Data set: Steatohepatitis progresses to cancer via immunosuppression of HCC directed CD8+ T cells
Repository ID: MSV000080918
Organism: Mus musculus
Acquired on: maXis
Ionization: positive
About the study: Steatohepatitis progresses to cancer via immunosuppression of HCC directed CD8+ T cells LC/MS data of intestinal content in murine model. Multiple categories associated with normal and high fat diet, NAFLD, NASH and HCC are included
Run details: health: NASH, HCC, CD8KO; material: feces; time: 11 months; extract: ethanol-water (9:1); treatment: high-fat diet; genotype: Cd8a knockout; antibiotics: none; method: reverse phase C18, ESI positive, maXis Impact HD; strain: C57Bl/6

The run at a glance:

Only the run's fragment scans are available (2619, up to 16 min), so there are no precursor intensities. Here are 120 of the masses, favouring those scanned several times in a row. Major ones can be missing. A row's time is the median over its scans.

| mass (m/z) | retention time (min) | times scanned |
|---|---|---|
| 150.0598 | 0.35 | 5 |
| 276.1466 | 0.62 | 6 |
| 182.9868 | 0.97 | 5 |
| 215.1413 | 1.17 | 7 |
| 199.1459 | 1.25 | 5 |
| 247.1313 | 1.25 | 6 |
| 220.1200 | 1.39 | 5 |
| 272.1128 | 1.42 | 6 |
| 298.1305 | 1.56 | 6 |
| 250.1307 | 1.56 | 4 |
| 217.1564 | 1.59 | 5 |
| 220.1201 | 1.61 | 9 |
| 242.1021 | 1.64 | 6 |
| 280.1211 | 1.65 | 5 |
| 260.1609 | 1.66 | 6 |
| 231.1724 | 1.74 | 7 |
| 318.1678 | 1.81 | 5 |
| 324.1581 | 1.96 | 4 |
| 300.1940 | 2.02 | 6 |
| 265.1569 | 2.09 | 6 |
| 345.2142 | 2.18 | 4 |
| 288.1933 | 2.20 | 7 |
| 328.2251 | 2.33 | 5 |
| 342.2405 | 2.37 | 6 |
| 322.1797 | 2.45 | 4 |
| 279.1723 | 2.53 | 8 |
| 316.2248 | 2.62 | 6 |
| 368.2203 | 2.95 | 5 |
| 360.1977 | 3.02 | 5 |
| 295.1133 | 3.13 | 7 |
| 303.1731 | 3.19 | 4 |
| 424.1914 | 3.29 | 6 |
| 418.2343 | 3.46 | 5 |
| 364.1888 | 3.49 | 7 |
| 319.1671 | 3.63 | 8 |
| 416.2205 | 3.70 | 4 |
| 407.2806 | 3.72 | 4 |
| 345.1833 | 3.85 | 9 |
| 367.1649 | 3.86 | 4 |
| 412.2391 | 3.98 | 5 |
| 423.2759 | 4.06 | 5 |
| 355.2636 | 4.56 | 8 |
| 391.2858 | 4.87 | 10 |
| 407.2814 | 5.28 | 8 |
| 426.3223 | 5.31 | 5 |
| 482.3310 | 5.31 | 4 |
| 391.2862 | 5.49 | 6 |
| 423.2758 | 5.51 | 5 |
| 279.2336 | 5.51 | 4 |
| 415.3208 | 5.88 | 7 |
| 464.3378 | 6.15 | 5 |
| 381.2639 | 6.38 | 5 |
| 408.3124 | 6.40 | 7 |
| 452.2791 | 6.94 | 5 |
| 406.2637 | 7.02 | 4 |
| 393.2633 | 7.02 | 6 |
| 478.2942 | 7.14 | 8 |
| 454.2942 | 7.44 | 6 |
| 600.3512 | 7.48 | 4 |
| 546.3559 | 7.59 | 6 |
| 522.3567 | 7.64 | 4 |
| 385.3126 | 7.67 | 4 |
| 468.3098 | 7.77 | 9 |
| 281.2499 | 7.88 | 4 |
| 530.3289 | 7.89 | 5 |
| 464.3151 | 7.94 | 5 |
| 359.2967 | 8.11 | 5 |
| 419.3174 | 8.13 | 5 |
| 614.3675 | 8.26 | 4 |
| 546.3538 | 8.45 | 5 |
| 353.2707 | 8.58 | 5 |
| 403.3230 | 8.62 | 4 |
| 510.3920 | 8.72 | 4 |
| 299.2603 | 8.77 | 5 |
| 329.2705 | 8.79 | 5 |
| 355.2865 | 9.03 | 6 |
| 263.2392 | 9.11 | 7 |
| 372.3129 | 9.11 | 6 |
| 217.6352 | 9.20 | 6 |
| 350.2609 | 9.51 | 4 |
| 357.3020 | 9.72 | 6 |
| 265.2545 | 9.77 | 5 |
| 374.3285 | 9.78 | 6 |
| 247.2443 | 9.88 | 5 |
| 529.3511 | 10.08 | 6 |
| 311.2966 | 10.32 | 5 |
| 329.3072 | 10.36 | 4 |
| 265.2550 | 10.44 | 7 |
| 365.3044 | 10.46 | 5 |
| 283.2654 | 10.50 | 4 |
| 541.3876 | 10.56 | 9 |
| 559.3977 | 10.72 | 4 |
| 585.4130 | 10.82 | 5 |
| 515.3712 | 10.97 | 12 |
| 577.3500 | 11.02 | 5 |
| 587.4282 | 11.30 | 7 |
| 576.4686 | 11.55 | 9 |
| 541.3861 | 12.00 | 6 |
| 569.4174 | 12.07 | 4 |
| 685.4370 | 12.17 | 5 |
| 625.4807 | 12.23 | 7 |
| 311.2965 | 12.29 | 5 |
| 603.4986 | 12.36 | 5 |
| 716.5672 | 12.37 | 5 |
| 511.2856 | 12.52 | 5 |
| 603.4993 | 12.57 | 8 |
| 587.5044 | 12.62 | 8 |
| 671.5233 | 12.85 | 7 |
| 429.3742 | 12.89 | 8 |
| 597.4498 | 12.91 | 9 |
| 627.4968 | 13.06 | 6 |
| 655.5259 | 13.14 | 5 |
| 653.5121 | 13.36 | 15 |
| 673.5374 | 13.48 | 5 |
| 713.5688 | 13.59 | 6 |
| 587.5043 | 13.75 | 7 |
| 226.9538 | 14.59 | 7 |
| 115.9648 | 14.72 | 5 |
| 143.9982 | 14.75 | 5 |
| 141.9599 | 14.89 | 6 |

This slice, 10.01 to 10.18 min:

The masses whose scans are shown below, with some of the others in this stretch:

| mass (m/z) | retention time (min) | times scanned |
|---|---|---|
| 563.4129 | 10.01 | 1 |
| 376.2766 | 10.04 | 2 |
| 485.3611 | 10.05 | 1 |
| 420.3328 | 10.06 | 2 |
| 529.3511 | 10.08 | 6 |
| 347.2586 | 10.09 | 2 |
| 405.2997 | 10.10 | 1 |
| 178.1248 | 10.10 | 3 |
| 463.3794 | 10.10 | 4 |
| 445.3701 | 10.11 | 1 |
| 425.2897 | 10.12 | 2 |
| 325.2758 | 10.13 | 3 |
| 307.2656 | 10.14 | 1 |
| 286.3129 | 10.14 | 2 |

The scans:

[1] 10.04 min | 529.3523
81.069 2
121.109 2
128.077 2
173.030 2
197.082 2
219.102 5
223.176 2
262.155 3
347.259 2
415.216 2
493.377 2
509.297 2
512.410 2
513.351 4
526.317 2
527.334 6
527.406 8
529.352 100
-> Ion formula probably C30H50NaO6+. A better scan would help confirm this.

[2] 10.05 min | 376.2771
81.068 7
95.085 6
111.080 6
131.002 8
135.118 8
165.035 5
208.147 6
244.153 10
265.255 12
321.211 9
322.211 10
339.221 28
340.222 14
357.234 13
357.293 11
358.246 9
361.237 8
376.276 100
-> Low-mass fragments fit 135.118 C10H15+. No formula scored well. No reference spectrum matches.

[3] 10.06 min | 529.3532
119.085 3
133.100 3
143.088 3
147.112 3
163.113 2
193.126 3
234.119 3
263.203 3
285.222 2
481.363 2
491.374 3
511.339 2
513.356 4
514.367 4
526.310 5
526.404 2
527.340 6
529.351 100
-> Ion formula probably C30H50NaO6+. A better scan would help confirm this.

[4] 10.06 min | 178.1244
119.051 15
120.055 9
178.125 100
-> Ion formula probably C11H16NO+. A better scan would help confirm this.
Annotated peaks: 119.051 = C8H7O+ loss of C3H9N; 178.125 = C11H16NO+ (precursor)

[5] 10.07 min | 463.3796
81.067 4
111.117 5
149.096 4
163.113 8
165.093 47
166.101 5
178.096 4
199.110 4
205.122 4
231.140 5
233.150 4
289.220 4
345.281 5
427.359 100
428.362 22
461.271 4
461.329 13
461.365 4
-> [M+H]+ of C29H50O4; a weak lead is Cc1c(C)c2c(c(C)c1O)CCC(C)(CCCC(C)CCCC(C)(O)CCCC(C)(C)O)O2 or something close to it. Likely class: Prenol lipids.
Chance of each structure for C29H50O4 [M+H]+: Cc1c(C)c2c(c(C)c1O)CCC(C)(CCCC(C)CCCC(C)(O)CCCC(C)(C)O)O2, p=37%; CC1=C(C)C(=O)C(CCC(C)(O)CCCC(C)CCCC(C)CCCC(C)(C)O)=C(C)C1=O, p=10%; Cc1c(C)c2c(c(C)c1O)CCC(C)(CCCC(C)CC(O)CC(C)CCCC(C)(C)O)O2, p=9%; Cc1c(C)c2c(c(C)c1O)CC(O)C(C)(CCCC(C)CCCC(C)CCCC(C)CO)O2 (in silico), p=4%; something else, p=40%
Annotated peaks: 111.117 = C8H15+; 149.096 = C10H13O+; 163.113 = C11H15O+; 165.093 = C10H13O2+; 231.140 = C15H19O2+; 345.281 = C23H37O2+; 427.359 = C29H47O2+ loss of 2 H2O

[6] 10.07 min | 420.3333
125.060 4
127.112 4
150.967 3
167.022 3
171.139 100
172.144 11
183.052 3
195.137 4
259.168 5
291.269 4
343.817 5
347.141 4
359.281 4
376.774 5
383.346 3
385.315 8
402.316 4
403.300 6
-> Tentatively Triethylene glycol bis(2-ethylhexanoate), CCCCC(CC)C(=O)OCCOCCOCCOC(=O)C(CC)CCCC (C22H42O6, [M+NH4]+). A better scan would help confirm this.
Chance of each structure for C22H42O6 [M+NH4]+: Triethylene glycol bis(2-ethylhexanoate), CCCCC(CC)C(=O)OCCOCCOCCOC(=O)C(CC)CCCC, p=54%; something else, p=46%
Annotated peaks: 127.112 = C8H15O+; 171.139 = C10H19O2+; 359.281 = C20H39O5+ loss of C2H7NO

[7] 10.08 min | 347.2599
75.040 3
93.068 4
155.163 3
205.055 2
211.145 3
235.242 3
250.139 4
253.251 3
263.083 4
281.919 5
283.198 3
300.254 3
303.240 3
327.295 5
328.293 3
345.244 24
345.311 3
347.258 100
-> Ion formula probably C20H36NaO3+. A better scan would help confirm this.

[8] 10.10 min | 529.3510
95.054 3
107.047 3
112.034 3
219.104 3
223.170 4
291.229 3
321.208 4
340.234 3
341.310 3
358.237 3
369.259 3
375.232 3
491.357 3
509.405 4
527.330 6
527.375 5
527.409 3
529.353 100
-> Ion formula probably C30H50NaO6+. A better scan would help confirm this.

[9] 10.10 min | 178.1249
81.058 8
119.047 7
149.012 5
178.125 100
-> Ion formula probably C11H16NO+. A better scan would help confirm this.

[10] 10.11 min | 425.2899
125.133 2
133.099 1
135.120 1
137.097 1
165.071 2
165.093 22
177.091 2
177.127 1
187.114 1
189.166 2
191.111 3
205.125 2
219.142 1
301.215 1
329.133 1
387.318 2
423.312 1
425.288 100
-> Elutes with scan 6, and together they fit one molecule, C22H42O6, as [M+NH4]+ there and [M+Na]+ here. From this scan alone: Ion formula probably C24H41O6+. A better scan would help confirm this.
Annotated peaks: 125.133 = C9H17+; 137.097 = C9H13O+; 165.071 = C13H9+; 165.093 = C10H13O2+; 177.091 = C11H13O2+; 177.127 = C12H17O+; 187.114 = C13H15O+; 189.166 = C14H21+; 425.288 = C24H41O6+ (precursor)

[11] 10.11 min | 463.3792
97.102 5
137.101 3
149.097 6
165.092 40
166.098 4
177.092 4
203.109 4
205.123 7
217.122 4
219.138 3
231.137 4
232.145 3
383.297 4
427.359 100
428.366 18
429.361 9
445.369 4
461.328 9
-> [M+H]+ of C29H50O4; a weak lead is Cc1c(C)c2c(c(C)c1O)CCC(C)(CCCC(C)CCCC(C)(O)CCCC(C)(C)O)O2 or something close to it. Likely class: Prenol lipids.
Chance of each structure for C29H50O4 [M+H]+: Cc1c(C)c2c(c(C)c1O)CCC(C)(CCCC(C)CCCC(C)(O)CCCC(C)(C)O)O2, p=37%; CC1=C(C)C(=O)C(CCC(C)(O)CCCC(C)CCCC(C)CCCC(C)(C)O)=C(C)C1=O, p=10%; Cc1c(C)c2c(c(C)c1O)CCC(C)(CCCC(C)CC(O)CC(C)CCCC(C)(C)O)O2, p=9%; Cc1c(C)c2c(c(C)c1O)CC(O)C(C)(CCCC(C)CCCC(C)CCCC(C)CO)O2 (in silico), p=4%; something else, p=40%
Annotated peaks: 97.102 = C7H13+; 149.097 = C10H13O+; 165.092 = C10H13O2+; 205.123 = C13H17O2+; 231.137 = C15H19O2+; 383.297 = C26H39O2+; 427.359 = C29H47O2+ loss of 2 H2O; 445.369 = C29H49O3+ loss of H2O

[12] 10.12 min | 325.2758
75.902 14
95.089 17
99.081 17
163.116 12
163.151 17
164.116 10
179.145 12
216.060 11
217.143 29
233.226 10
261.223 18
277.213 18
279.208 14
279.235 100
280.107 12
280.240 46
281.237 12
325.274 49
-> Ion formula probably C20H37O3+. A better scan would help confirm this.
Annotated peaks: 99.081 = C6H11O+; 179.145 = C12H19O+; 233.226 = C17H29+ loss of C3H8O3; 261.223 = C18H29O+; 279.235 = C18H31O2+ loss of C2H6O; 325.274 = C20H37O3+ (precursor)

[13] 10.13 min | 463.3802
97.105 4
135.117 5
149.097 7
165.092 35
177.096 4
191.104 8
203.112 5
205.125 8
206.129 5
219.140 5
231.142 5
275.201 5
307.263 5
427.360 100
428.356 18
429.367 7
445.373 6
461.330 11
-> [M+H]+ of C29H50O4; a weak lead is Cc1c(C)c2c(c(C)c1O)CCC(C)(CCCC(C)CCCC(C)(O)CCCC(C)(C)O)O2 or something close to it. Likely class: Prenol lipids.
Chance of each structure for C29H50O4 [M+H]+: Cc1c(C)c2c(c(C)c1O)CCC(C)(CCCC(C)CCCC(C)(O)CCCC(C)(C)O)O2, p=37%; CC1=C(C)C(=O)C(CCC(C)(O)CCCC(C)CCCC(C)CCCC(C)(C)O)=C(C)C1=O, p=10%; Cc1c(C)c2c(c(C)c1O)CCC(C)(CCCC(C)CC(O)CC(C)CCCC(C)(C)O)O2, p=9%; Cc1c(C)c2c(c(C)c1O)CC(O)C(C)(CCCC(C)CCCC(C)CCCC(C)CO)O2 (in silico), p=4%; something else, p=40%
Annotated peaks: 135.117 = C10H15+; 149.097 = C10H13O+; 165.092 = C10H13O2+; 205.125 = C13H17O2+; 219.140 = C14H19O2+; 275.201 = C18H27O2+; 307.263 = C20H35O2+; 427.360 = C29H47O2+ loss of 2 H2O; 445.373 = C29H49O3+ loss of H2O

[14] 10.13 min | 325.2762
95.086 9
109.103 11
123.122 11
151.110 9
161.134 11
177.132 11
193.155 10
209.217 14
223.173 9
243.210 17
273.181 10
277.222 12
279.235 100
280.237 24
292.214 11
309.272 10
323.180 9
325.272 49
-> Ion formula probably C20H37O3+. A better scan would help confirm this.
Annotated peaks: 95.086 = C7H11+; 109.103 = C8H13+; 161.134 = C12H17+; 243.210 = C18H27+; 279.235 = C18H31O2+ loss of C2H6O; 325.272 = C20H37O3+ (precursor)

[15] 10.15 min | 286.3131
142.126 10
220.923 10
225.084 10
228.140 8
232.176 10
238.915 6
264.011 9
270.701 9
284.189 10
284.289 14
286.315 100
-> Ion formula probably C18H40NO+. A better scan would help confirm this.

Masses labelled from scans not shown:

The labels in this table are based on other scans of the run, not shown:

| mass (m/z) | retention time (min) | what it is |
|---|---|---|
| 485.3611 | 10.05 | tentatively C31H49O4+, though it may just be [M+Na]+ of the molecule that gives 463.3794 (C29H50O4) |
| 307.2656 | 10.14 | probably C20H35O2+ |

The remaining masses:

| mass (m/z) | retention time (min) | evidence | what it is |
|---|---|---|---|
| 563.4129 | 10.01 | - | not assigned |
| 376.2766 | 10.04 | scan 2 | not assigned |
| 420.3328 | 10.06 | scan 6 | tentatively Triethylene glycol bis(2-ethylhexanoate), C22H42O6 [M+NH4]+, usually a lab contaminant |
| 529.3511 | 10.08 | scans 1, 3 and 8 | tentatively C30H50NaO6+ |
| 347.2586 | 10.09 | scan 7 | tentatively C20H36NaO3+ |
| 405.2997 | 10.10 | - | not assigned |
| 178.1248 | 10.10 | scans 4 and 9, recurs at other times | tentatively C11H16NO+ (perhaps background, or a peak's tail) |
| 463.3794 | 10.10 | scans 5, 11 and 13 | tentatively Cc1c(C)c2c(c(C)c1O)CCC(C)(CCCC(C)CCCC(C)(O)CCCC(C)(C)O)O2 or an isomer, C29H50O4 [M+H]+ |
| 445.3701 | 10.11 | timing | probably [M+H-H2O]+ of the molecule that gives 463.3794 (C29H50O4) |
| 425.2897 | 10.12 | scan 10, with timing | tentatively C24H41O6+, though it may just be [M+Na]+ of the molecule that gives 420.3328 (tentatively Triethylene glycol bis(2-ethylhexanoate)), usually a lab contaminant |
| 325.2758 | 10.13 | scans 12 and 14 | tentatively C20H37O3+ |
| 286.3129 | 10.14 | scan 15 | tentatively C18H40NO+ |

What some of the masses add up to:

- At 10.10 min, 2 masses probably come from one molecule, tentatively Cc1c(C)c2c(c(C)c1O)CCC(C)(CCCC(C)CCCC(C)(O)CCCC(C)(C)O)O2 or an isomer (C29H50O4): 463.3794 [M+H]+ and 445.3701 [M+H-H2O]+.